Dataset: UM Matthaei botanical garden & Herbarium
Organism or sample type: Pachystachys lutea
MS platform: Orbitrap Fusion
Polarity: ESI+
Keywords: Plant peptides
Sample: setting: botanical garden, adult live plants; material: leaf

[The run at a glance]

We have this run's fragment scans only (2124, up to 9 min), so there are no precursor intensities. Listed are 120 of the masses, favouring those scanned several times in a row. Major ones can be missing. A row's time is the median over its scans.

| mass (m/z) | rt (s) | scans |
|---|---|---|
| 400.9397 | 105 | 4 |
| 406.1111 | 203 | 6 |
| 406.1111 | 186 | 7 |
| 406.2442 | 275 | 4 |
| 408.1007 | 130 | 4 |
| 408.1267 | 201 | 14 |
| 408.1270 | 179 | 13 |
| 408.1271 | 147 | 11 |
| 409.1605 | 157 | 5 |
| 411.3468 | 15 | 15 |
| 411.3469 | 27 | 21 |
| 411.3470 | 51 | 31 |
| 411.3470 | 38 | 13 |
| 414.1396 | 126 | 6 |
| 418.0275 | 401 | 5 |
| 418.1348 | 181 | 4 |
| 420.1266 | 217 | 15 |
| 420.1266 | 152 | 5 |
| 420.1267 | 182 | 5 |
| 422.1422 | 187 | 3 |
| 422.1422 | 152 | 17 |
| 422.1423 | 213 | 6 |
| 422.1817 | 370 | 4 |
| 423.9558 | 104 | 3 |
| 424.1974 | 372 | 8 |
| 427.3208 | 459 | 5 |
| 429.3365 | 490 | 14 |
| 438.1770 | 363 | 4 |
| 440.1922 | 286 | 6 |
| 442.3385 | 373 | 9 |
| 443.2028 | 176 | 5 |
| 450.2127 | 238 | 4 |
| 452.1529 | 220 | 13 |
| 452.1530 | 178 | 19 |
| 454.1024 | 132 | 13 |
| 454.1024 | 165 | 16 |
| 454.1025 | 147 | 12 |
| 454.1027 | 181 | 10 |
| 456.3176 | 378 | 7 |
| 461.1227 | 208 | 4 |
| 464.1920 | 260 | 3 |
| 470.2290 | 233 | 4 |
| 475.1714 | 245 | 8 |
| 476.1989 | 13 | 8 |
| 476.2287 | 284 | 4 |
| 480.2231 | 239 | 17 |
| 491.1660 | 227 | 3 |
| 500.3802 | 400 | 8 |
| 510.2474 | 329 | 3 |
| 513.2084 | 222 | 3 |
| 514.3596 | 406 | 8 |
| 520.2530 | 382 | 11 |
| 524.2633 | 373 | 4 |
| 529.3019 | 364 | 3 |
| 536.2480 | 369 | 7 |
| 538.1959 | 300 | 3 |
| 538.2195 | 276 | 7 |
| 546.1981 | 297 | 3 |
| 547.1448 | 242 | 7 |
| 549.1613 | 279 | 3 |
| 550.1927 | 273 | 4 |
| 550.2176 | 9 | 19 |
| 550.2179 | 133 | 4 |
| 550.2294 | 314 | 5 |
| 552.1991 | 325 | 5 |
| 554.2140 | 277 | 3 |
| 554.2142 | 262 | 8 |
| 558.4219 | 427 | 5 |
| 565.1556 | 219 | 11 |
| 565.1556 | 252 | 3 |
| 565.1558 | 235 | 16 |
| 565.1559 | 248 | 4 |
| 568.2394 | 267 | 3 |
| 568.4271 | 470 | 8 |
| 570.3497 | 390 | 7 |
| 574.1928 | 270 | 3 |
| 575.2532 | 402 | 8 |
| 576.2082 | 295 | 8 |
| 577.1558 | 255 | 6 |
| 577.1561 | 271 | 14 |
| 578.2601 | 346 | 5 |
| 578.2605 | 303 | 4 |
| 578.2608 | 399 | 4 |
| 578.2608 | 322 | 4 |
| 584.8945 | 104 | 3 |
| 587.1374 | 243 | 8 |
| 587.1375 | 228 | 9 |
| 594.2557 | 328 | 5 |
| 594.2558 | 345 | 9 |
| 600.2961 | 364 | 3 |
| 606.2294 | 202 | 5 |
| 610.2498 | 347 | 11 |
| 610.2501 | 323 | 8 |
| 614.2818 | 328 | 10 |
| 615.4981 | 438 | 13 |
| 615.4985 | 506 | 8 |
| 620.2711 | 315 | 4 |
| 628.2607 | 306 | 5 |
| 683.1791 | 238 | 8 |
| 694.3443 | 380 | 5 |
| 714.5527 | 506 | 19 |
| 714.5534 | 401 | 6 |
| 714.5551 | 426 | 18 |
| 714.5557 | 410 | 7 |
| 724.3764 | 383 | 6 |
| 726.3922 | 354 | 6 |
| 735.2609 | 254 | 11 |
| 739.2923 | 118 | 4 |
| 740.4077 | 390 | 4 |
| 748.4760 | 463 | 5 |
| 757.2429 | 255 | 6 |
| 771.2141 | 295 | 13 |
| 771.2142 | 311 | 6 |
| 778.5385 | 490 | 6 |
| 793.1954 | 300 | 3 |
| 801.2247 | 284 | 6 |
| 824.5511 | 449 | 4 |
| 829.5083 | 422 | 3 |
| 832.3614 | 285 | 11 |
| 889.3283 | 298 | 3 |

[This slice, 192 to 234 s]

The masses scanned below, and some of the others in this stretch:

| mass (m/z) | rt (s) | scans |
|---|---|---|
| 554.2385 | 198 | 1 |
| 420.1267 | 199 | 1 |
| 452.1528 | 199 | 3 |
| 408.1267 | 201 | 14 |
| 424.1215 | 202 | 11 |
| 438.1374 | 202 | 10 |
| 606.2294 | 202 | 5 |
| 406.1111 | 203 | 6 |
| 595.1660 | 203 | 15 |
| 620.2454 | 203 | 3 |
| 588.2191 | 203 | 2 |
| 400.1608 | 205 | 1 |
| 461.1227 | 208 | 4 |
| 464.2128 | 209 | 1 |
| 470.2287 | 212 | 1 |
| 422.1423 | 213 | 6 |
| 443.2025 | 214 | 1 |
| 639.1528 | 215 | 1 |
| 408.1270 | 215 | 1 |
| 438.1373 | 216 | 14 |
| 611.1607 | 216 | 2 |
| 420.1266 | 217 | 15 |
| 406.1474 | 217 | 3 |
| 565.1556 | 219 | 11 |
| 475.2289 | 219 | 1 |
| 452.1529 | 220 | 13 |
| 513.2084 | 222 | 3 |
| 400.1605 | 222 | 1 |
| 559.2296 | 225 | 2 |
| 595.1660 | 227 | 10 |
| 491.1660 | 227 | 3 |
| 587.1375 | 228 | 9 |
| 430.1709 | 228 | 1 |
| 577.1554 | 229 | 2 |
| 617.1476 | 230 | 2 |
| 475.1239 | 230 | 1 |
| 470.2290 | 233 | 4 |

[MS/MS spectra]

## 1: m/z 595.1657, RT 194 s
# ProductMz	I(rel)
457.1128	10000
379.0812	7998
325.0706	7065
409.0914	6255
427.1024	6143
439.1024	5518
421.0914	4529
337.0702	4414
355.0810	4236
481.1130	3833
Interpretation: Putatively Vicenin 2 (C27H30O15, [M+H]+): O=c1cc(-c2ccc(O)cc2)oc2c(C3OC(CO)C(O)C(O)C3O)c(O)c(C3OC(CO)C(O)C(O)C3O)c(O)c12.
Fragment ions: 481.1130 = C25H21O10+; 457.1128 = C23H21O10+ (C4H10O5 lost); 427.1024 = C22H19O9+ (C5H12O6 lost); 355.0810 = C19H15O7+; 337.0702 = C19H13O6+; 325.0706 = C18H13O6+

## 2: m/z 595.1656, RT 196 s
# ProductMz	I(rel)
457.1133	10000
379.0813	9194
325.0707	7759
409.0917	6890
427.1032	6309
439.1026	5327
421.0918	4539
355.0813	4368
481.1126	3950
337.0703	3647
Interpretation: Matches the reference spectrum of Vicenin 2. Formula C27H30O15, ion [M+H]+, structure OC1C(c2c(O)c(C3OC(CO)C(O)C(O)C3O)c3oc(-c4ccc(O)cc4)cc(=O)c3c2O)OC(CO)C(O)C1O.
Fragment ions: 481.1126 = C25H21O10+; 457.1133 = C23H21O10+ (C4H10O5 lost); 427.1032 = C22H19O9+ (C5H12O6 lost); 355.0813 = C19H15O7+; 337.0703 = C19H13O6+; 325.0707 = C18H13O6+

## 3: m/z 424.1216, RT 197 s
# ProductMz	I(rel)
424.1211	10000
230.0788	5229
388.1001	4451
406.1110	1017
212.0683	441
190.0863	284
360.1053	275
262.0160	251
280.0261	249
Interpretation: Likely formula C17H23NO10 ([M+Na]+, ion C17H23NNaO10+).
Fragment ions: 424.1211 = precursor; 406.1110 = C17H21NNaO9+ (H2O lost); 360.1053 = C16H19NNaO7+ (CH2O2 + H2O lost); 230.0788 = C11H13NNaO3+ (C6H10O7 lost); 212.0683 = C11H11NNaO2+; 190.0863 = C11H12NO2+

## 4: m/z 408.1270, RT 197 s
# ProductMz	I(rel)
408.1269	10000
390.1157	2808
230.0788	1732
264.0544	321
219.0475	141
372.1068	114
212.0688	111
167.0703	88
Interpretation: Likely formula C17H23NO9 ([M+Na]+, ion C17H23NNaO9+).
Fragment ions: 408.1269 = precursor; 390.1157 = C17H21NNaO8+ (H2O lost); 230.0788 = C11H13NNaO3+ (C6H10O6 lost); 219.0475 = C6H12NaO7+ (C11H11NO2 lost)

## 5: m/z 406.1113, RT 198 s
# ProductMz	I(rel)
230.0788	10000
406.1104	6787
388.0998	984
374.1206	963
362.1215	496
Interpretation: The ion is C17H21NNaO9+.
Fragment ions: 406.1104 = precursor; 388.0998 = C17H19NNaO8+ (H2O lost); 362.1215 = C16H21NNaO7+ (CO2 lost); 230.0788 = C11H13NNaO3+ (C6H8O6 lost)

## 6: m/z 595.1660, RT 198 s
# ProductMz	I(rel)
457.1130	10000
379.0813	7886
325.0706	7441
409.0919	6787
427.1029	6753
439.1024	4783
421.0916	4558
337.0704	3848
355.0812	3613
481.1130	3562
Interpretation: [M+H]+, C27H30O15, O=c1cc(-c2ccc(O)cc2)oc2c(C3OC(CO)C(O)C(O)C3O)c(O)c(C3OC(CO)C(O)C(O)C3O)c(O)c12, Vicenin 2 [level 2]. (Phenylpropanoids and polyketides / Flavonoids).
Fragment ions: 481.1130 = C25H21O10+; 457.1130 = C23H21O10+ (C4H10O5 lost); 427.1029 = C22H19O9+ (C5H12O6 lost); 355.0812 = C19H15O7+; 337.0704 = C19H13O6+; 325.0706 = C18H13O6+

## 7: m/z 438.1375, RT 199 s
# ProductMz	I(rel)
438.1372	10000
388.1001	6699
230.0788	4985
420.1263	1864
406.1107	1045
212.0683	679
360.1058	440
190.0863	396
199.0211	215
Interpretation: Ion formula probably C18H25NNaO10+. Another ion of the same compound would help confirm this.
Fragment ions: 438.1372 = precursor; 420.1263 = C18H23NNaO9+ (H2O lost); 406.1107 = C17H21NNaO9+ (CH4O lost); 360.1058 = C16H19NNaO7+ (C2H6O3 lost); 230.0788 = C11H13NNaO3+; 212.0683 = C11H11NNaO2+; 190.0863 = C11H12NO2+

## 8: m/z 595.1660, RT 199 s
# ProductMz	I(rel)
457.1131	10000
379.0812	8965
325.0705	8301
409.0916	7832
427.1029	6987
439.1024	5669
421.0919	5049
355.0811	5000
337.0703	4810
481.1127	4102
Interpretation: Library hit: Vicenin 2; C27H30O15; [M+H]+; O=c1cc(-c2ccc(O)cc2)oc2c(C3OC(CO)C(O)C(O)C3O)c(O)c(C3OC(CO)C(O)C(O)C3O)c(O)c12. Stereochemistry is not determined. Class: Flavonoids.
Fragment ions: 481.1127 = C25H21O10+; 457.1131 = C23H21O10+ (C4H10O5 lost); 427.1029 = C22H19O9+ (C5H12O6 lost); 355.0811 = C19H15O7+; 337.0703 = C19H13O6+; 325.0705 = C18H13O6+

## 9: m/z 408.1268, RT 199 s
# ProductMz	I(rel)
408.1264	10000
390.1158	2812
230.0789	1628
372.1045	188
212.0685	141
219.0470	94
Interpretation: Likely formula C17H23NO9 ([M+Na]+, ion C17H23NNaO9+).
Fragment ions: 408.1264 = precursor; 390.1158 = C17H21NNaO8+ (H2O lost); 230.0789 = C11H13NNaO3+ (C6H10O6 lost); 212.0685 = C11H11NNaO2+ (C6H12O7 lost)

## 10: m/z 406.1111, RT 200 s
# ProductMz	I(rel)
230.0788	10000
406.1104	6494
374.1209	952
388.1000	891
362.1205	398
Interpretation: Likely formula C17H21NO9 ([M+Na]+, ion C17H21NNaO9+).
Fragment ions: 406.1104 = precursor; 388.1000 = C17H19NNaO8+ (H2O lost); 230.0788 = C11H13NNaO3+ (C6H8O6 lost)
Candidates for C17H21NO9 [M+Na]+, with the chance of each: O=C(C=Cc1ccc(O)cc1)NCCOC1OC(C(=O)O)C(O)C(O)C1O (in silico) (0.16); CC(C(=O)c1ccc(C(=O)O)cc1)N(C)C1OC(C(=O)O)C(O)C(O)C1O (0.10); not listed (0.74)

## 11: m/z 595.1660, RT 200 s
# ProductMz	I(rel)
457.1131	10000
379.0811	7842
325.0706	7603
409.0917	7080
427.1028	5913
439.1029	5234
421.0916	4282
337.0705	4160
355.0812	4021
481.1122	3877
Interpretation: Level 2: Vicenin 2 | C27H30O15 | [M+H]+ | O=c1cc(-c2ccc(O)cc2)oc2c(C3OC(CO)C(O)C(O)C3O)c(O)c(C3OC(CO)C(O)C(O)C3O)c(O)c12 Stereochemistry is not determined. Belongs to Flavonoids.
Fragment ions: 481.1122 = C25H21O10+; 457.1131 = C23H21O10+ (C4H10O5 lost); 427.1028 = C22H19O9+ (C5H12O6 lost); 355.0812 = C19H15O7+; 337.0705 = C19H13O6+; 325.0706 = C18H13O6+

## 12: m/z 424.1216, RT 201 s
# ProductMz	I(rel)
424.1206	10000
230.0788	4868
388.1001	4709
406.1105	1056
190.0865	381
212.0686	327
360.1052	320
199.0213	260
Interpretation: Likely formula C17H23NO10 ([M+Na]+, ion C17H23NNaO10+).
Fragment ions: 424.1206 = precursor; 406.1105 = C17H21NNaO9+ (H2O lost); 360.1052 = C16H19NNaO7+ (CH2O2 + H2O lost); 230.0788 = C11H13NNaO3+ (C6H10O7 lost); 212.0686 = C11H11NNaO2+; 199.0213 = C6H8NaO6+; 190.0865 = C11H12NO2+

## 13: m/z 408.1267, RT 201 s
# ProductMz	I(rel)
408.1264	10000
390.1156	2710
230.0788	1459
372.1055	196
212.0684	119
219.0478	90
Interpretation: Likely formula C17H23NO9 ([M+Na]+, ion C17H23NNaO9+).
Fragment ions: 408.1264 = precursor; 390.1156 = C17H21NNaO8+ (H2O lost); 230.0788 = C11H13NNaO3+ (C6H10O6 lost); 212.0684 = C11H11NNaO2+ (C6H12O7 lost)

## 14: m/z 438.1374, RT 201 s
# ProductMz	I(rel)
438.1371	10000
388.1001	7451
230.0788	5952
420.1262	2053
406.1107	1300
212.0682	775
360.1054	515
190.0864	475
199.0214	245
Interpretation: Ion formula probably C18H25NNaO10+. Another ion of the same compound would help confirm this.
Fragment ions: 438.1371 = precursor; 420.1262 = C18H23NNaO9+ (H2O lost); 406.1107 = C17H21NNaO9+ (CH4O lost); 360.1054 = C16H19NNaO7+ (C2H6O3 lost); 230.0788 = C11H13NNaO3+; 212.0682 = C11H11NNaO2+; 190.0864 = C11H12NO2+

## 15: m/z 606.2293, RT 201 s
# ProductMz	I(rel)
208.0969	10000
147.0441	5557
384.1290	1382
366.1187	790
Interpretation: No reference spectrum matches. Tentative formulas, best first: C28H36N3O12+ 0.38.

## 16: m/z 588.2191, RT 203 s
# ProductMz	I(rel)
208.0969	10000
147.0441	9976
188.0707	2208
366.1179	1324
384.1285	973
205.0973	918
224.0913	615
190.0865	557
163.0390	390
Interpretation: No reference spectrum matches. Tentative formulas, best first: C28H34N3O11+ 0.20; C24H40NNaO12P+ 0.10.

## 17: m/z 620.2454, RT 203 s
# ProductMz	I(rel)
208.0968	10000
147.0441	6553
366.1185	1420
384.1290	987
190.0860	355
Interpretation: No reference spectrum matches. Tentative formulas, best first: C29H38N3O12+ 0.17.

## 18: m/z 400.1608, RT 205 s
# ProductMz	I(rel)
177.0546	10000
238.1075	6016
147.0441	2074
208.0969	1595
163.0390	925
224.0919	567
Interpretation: Likely formula C18H25NO9 ([M+H]+, ion C18H26NO9+).
Fragment ions: 238.1075 = C12H16NO4+ (C6H10O5 lost); 224.0919 = C11H14NO4+ (C7H12O5 lost); 208.0969 = C11H14NO3+ (C7H12O6 lost); 177.0546 = C10H9O3+; 163.0390 = C9H7O3+; 147.0441 = C9H7O2+

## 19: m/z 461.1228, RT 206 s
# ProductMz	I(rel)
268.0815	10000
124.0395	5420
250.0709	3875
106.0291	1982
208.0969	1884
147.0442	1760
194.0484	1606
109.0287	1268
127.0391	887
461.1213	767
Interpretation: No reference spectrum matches. Tentative formulas, best first: C18H25N2O10S+ 0.84. If right, neutral C18H24N2O10S, [M+H]+. If C18H25N2O10S+: assigned ions: 268.0815 C12H14NO6+, 250.0709 C12H12NO5+, 208.0969 C11H14NO3+, 194.0484 C6H12NO4S+, 147.0442 C9H7O2+, 127.0391 C6H7O3+, 124.0395 C6H6NO2+, 109.0287 C6H5O2+, 106.0291 C6H4NO+.

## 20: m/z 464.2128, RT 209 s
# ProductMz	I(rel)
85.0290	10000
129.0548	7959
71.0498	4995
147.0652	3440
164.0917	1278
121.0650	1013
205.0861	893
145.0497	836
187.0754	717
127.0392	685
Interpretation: Likely formula C20H30O11 ([M+NH4]+, ion C20H34NO11+). Likely class: Organooxygen compounds.
Fragment ions: 205.0861 = C12H13O3+; 187.0754 = C12H11O2+; 164.0917 = C6H14NO4+; 147.0652 = C6H11O4+; 145.0497 = C6H9O4+; 129.0548 = C6H9O3+; 127.0392 = C6H7O3+; 121.0650 = C8H9O+; 85.0290 = C4H5O2+; 71.0498 = C4H7O+
Candidates for C20H30O11 [M+NH4]+, with the chance of each: crosatoside B, CC1OC(OC2C(OCCc3ccc(O)cc3)OC(CO)C(O)C2O)C(O)C(O)C1O (0.08); CC1OC(OCC2OC(Oc3ccc(CCO)cc3)C(O)C(O)C2O)C(O)C(O)C1O (0.07); CC1OC(OCC2OC(OCCc3ccc(O)cc3)C(O)C(O)C2O)C(O)C(O)C1O (0.05); not listed (0.80)

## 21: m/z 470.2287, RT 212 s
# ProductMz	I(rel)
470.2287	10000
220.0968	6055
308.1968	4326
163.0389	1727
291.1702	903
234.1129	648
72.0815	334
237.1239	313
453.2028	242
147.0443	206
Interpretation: [M+H]+ of C25H31N3O6; a weak lead is NCCCN(CCCCNC(=O)C=Cc1ccc(O)c(O)c1)C(=O)C=Cc1ccc(O)c(O)c1 or something close to it.
Fragment ions: 470.2287 = precursor; 308.1968 = C16H26N3O3+ (C9H6O3 lost); 291.1702 = C16H23N2O3+ (C9H9NO3 lost); 237.1239 = C12H17N2O3+; 234.1129 = C13H16NO3+; 220.0968 = C12H14NO3+; 163.0389 = C9H7O3+; 72.0815 = C4H10N+

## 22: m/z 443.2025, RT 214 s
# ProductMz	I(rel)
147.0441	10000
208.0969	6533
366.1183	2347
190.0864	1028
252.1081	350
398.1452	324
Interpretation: Ion formula probably C20H31N2O9+.
Fragment ions: 366.1183 = C17H20NO8+; 208.0969 = C11H14NO3+; 190.0864 = C11H12NO2+; 147.0441 = C9H7O2+

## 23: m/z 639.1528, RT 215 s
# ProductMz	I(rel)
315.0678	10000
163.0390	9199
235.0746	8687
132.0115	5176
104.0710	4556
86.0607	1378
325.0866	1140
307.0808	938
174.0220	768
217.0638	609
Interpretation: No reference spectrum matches. Formula: undetermined. Fragments with one fitting formula: 104.0710 C4H10NO2+, 86.0607 C4H8NO+.

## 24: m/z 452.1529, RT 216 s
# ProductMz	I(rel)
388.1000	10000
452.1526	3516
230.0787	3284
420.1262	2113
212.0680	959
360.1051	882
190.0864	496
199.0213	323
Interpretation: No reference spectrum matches. Tentative formulas, best first: C19H27NNaO10+ 0.79. If right, neutral C19H27NO10, [M+Na]+. If C19H27NNaO10+: peaks explained: 420.1262 C18H23NNaO9+, 360.1051 C16H19NNaO7+, 230.0787 C11H13NNaO3+, 212.0680 C11H11NNaO2+, 190.0864 C11H12NO2+. Mass differences fit CH4O to 420.1262.

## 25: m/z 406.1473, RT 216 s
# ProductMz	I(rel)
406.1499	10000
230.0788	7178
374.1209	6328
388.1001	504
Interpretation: Likely formula C18H25NO8 ([M+Na]+, ion C18H25NNaO8+).
Fragment ions: 406.1499 = precursor; 374.1209 = C17H21NNaO7+ (CH4O lost); 230.0788 = C11H13NNaO3+ (C7H12O5 lost)

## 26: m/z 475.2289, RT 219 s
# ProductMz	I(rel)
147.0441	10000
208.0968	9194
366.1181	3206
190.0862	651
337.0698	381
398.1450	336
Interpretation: Ion formula probably C21H35N2O10+. Another ion of the same compound would help confirm this.
Fragment ions: 208.0968 = C11H14NO3+; 190.0862 = C11H12NO2+; 147.0441 = C9H7O2+

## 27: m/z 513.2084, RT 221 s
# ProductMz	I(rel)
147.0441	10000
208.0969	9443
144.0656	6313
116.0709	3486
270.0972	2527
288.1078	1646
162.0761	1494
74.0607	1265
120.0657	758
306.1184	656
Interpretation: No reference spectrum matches. Tentative formulas, best first: C23H33N2O11+ 0.83. If right, neutral C23H32N2O11, [M+H]+. If C23H33N2O11+: assigned ions: 306.1184 C12H20NO8+, 288.1078 C12H18NO7+, 270.0972 C12H16NO6+, 208.0969 C11H14NO3+, 162.0761 C6H12NO4+, 147.0441 C9H7O2+, 144.0656 C6H10NO3+, 120.0657 C4H10NO3+, 116.0709 C5H10NO2+, 74.0607 C3H8NO+.

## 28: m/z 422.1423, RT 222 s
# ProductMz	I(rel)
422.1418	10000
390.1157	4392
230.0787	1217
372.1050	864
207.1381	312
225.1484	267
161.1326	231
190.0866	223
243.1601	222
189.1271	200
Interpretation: Likely formula C18H25NO9 ([M+Na]+, ion C18H25NNaO9+).
Fragment ions: 422.1418 = precursor; 390.1157 = C17H21NNaO8+ (CH4O lost); 243.1601 = C13H23O4+ (C5H2NNaO5 lost); 230.0787 = C11H13NNaO3+ (C7H12O6 lost); 225.1484 = C13H21O3+ (C5H4NNaO6 lost); 207.1381 = C13H19O2+; 190.0866 = C11H12NO2+; 189.1271 = C13H17O+; 161.1326 = C12H17+

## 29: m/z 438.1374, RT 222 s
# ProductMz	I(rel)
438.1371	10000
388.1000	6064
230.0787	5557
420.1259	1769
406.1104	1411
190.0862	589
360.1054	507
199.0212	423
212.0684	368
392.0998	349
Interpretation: Ion formula probably C18H25NNaO10+. Another ion of the same compound would help confirm this.
Fragment ions: 438.1371 = precursor; 420.1259 = C18H23NNaO9+ (H2O lost); 406.1104 = C17H21NNaO9+ (CH4O lost); 360.1054 = C16H19NNaO7+ (C2H6O3 lost); 230.0787 = C11H13NNaO3+; 212.0684 = C11H11NNaO2+; 199.0212 = C6H8NaO6+; 190.0862 = C11H12NO2+

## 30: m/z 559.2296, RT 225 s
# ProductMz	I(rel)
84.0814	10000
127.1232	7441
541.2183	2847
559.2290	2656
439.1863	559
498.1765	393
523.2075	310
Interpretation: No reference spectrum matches. Tentative formulas, best first: C28H35N2O10+ 0.63. If right, neutral C28H34N2O10, [M+H]+. If C28H35N2O10+: assigned ions: 541.2183 C28H33N2O9+, 439.1863 C24H27N2O6+, 127.1232 C7H15N2+, 84.0814 C5H10N+. Mass differences fit H2O to 541.2183.

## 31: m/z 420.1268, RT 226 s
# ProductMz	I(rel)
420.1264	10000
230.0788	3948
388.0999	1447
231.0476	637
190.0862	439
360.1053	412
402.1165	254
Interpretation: Ion formula probably C18H23NNaO9+.
Fragment ions: 420.1264 = precursor; 402.1165 = C18H21NNaO8+ (H2O lost); 388.0999 = C17H19NNaO8+ (CH4O lost); 360.1053 = C16H19NNaO7+ (C2H4O2 lost); 231.0476 = C7H12NaO7+ (C11H11NO2 lost); 230.0788 = C11H13NNaO3+ (C7H10O6 lost); 190.0862 = C11H12NO2+

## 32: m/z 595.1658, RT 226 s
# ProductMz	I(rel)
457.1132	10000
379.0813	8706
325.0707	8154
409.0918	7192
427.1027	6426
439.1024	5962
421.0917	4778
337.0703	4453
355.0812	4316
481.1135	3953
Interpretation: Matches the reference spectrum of Vicenin 2. Formula C27H30O15, ion [M+H]+, structure O=c1cc(-c2ccc(O)cc2)oc2c(C3OC(CO)C(O)C(O)C3O)c(O)c(C3OC(CO)C(O)C(O)C3O)c(O)c12. Class: Phenylpropanoids and polyketides > Flavonoids.
Fragment ions: 481.1135 = C25H21O10+; 457.1132 = C23H21O10+ (C4H10O5 lost); 427.1027 = C22H19O9+ (C5H12O6 lost); 355.0812 = C19H15O7+; 337.0703 = C19H13O6+; 325.0707 = C18H13O6+

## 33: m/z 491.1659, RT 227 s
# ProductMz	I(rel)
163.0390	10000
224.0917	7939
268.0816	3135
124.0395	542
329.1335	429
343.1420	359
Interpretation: Ion formula probably C23H27N2O10+. Another ion of the same compound would help confirm this.
Fragment ions: 329.1335 = C14H21N2O7+ (C9H6O3 lost); 268.0816 = C12H14NO6+; 224.0917 = C11H14NO4+; 163.0390 = C9H7O3+; 124.0395 = C6H6NO2+

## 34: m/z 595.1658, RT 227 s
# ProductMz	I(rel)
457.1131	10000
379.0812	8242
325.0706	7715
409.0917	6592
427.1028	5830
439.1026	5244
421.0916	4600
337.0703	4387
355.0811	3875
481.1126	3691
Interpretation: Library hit: Vicenin 2; C27H30O15; [M+H]+; O=c1cc(-c2ccc(O)cc2)oc2c(C3OC(CO)C(O)C(O)C3O)c(O)c(C3OC(CO)C(O)C(O)C3O)c(O)c12. Belongs to Flavonoids.
Fragment ions: 481.1126 = C25H21O10+; 457.1131 = C23H21O10+ (C4H10O5 lost); 427.1028 = C22H19O9+ (C5H12O6 lost); 355.0811 = C19H15O7+; 337.0703 = C19H13O6+; 325.0706 = C18H13O6+

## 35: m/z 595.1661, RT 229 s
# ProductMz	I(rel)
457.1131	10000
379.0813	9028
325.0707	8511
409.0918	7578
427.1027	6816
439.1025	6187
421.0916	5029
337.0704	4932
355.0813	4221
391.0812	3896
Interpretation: Vicenin 2, C27H30O15, [M+H]+, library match (level 2). SMILES O=c1cc(-c2ccc(O)cc2)oc2c(C3OC(CO)C(O)C(O)C3O)c(O)c(C3OC(CO)C(O)C(O)C3O)c(O)c12.
Fragment ions: 457.1131 = C23H21O10+ (C4H10O5 lost); 427.1027 = C22H19O9+ (C5H12O6 lost); 355.0813 = C19H15O7+; 337.0704 = C19H13O6+; 325.0707 = C18H13O6+

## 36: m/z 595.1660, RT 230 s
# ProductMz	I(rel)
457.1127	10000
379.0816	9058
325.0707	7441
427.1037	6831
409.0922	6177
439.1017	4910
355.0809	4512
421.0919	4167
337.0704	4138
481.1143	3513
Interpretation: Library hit: Vicenin 2; C27H30O15; [M+H]+; O=c1cc(-c2ccc(O)cc2)oc2c(C3OC(CO)C(O)C(O)C3O)c(O)c(C3OC(CO)C(O)C(O)C3O)c(O)c12. Regioisomers cannot be ruled out by MS2. Belongs to Phenylpropanoids and polyketides > Flavonoids.
Fragment ions: 481.1143 = C25H21O10+; 457.1127 = C23H21O10+ (C4H10O5 lost); 427.1037 = C22H19O9+ (C5H12O6 lost); 355.0809 = C19H15O7+; 337.0704 = C19H13O6+; 325.0707 = C18H13O6+

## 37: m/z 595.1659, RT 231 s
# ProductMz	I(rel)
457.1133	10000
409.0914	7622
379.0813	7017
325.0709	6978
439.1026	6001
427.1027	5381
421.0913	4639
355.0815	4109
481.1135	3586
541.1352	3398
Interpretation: Neutral formula C27H30O15 ([M+H]+); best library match Vicenin 2, SMILES O=c1cc(-c2ccc(O)cc2)oc2c(C3OC(CO)C(O)C(O)C3O)c(O)c(C3OC(CO)C(O)C(O)C3O)c(O)c12. Compound class: Phenylpropanoids and polyketides / Flavonoids.
Fragment ions: 541.1352 = C27H25O12+ (3 H2O lost); 481.1135 = C25H21O10+; 457.1133 = C23H21O10+ (C4H10O5 lost); 427.1027 = C22H19O9+ (C5H12O6 lost); 355.0815 = C19H15O7+; 325.0709 = C18H13O6+

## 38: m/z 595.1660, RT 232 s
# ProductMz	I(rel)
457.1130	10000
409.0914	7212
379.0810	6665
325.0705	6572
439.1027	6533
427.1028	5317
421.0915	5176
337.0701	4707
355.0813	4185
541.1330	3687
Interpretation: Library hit: Vicenin 2; C27H30O15; [M+H]+; O=c1cc(-c2ccc(O)cc2)oc2c(C3OC(CO)C(O)C(O)C3O)c(O)c(C3OC(CO)C(O)C(O)C3O)c(O)c12.
Fragment ions: 541.1330 = C27H25O12+ (3 H2O lost); 457.1130 = C23H21O10+ (C4H10O5 lost); 427.1028 = C22H19O9+ (C5H12O6 lost); 355.0813 = C19H15O7+; 337.0701 = C19H13O6+; 325.0705 = C18H13O6+

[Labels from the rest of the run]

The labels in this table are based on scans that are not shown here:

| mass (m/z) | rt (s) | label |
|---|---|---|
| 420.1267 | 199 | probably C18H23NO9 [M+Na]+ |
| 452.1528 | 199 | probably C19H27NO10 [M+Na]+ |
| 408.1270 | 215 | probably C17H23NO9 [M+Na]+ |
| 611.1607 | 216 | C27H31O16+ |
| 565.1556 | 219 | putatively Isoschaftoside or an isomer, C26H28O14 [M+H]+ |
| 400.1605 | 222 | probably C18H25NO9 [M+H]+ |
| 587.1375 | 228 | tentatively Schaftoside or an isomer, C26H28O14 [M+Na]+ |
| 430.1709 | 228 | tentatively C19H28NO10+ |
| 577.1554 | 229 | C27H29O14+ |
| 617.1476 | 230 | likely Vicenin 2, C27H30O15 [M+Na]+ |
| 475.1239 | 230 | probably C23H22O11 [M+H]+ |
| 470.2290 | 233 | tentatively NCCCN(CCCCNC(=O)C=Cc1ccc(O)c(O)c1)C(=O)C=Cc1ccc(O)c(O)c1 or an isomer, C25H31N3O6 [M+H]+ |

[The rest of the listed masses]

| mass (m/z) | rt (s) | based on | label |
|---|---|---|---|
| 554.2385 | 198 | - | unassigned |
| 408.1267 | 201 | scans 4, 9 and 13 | probably C17H23NO9 [M+Na]+ |
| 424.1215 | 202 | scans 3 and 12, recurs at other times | probably C17H23NO10 [M+Na]+ (perhaps background, or a peak's tail) |
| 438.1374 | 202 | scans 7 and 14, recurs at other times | tentatively C18H25NNaO10+ (perhaps background, or a peak's tail) |
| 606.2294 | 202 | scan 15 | unassigned |
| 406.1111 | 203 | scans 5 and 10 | probably C17H21NO9 [M+Na]+ |
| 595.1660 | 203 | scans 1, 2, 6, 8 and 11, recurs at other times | putatively Vicenin 2, C27H30O15 [M+H]+ (perhaps background, or a peak's tail) |
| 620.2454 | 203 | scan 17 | unassigned |
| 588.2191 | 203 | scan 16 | unassigned |
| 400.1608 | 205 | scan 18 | probably C18H25NO9 [M+H]+ |
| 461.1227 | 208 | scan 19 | unassigned |
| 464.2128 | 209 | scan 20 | probably C20H30O11 [M+NH4]+ |
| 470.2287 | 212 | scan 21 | tentatively NCCCN(CCCCNC(=O)C=Cc1ccc(O)c(O)c1)C(=O)C=Cc1ccc(O)c(O)c1 or an isomer, C25H31N3O6 [M+H]+ |
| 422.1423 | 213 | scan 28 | probably C18H25NO9 [M+Na]+ |
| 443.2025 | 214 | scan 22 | tentatively C20H31N2O9+ |
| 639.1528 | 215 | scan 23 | unassigned |
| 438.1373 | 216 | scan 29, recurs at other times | tentatively C18H25NNaO10+ (perhaps background, or a peak's tail) |
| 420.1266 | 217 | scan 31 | tentatively C18H23NNaO9+ |
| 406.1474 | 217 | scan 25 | probably C18H25NO8 [M+Na]+ |
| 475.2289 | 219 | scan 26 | tentatively C21H35N2O10+ |
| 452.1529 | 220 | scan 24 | unassigned |
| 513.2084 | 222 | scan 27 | unassigned |
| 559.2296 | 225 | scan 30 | unassigned |
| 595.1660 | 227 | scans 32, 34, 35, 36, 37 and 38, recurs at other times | putatively Vicenin 2, C27H30O15 [M+H]+ (perhaps background, or a peak's tail) |
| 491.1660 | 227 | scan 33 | tentatively C23H27N2O10+ |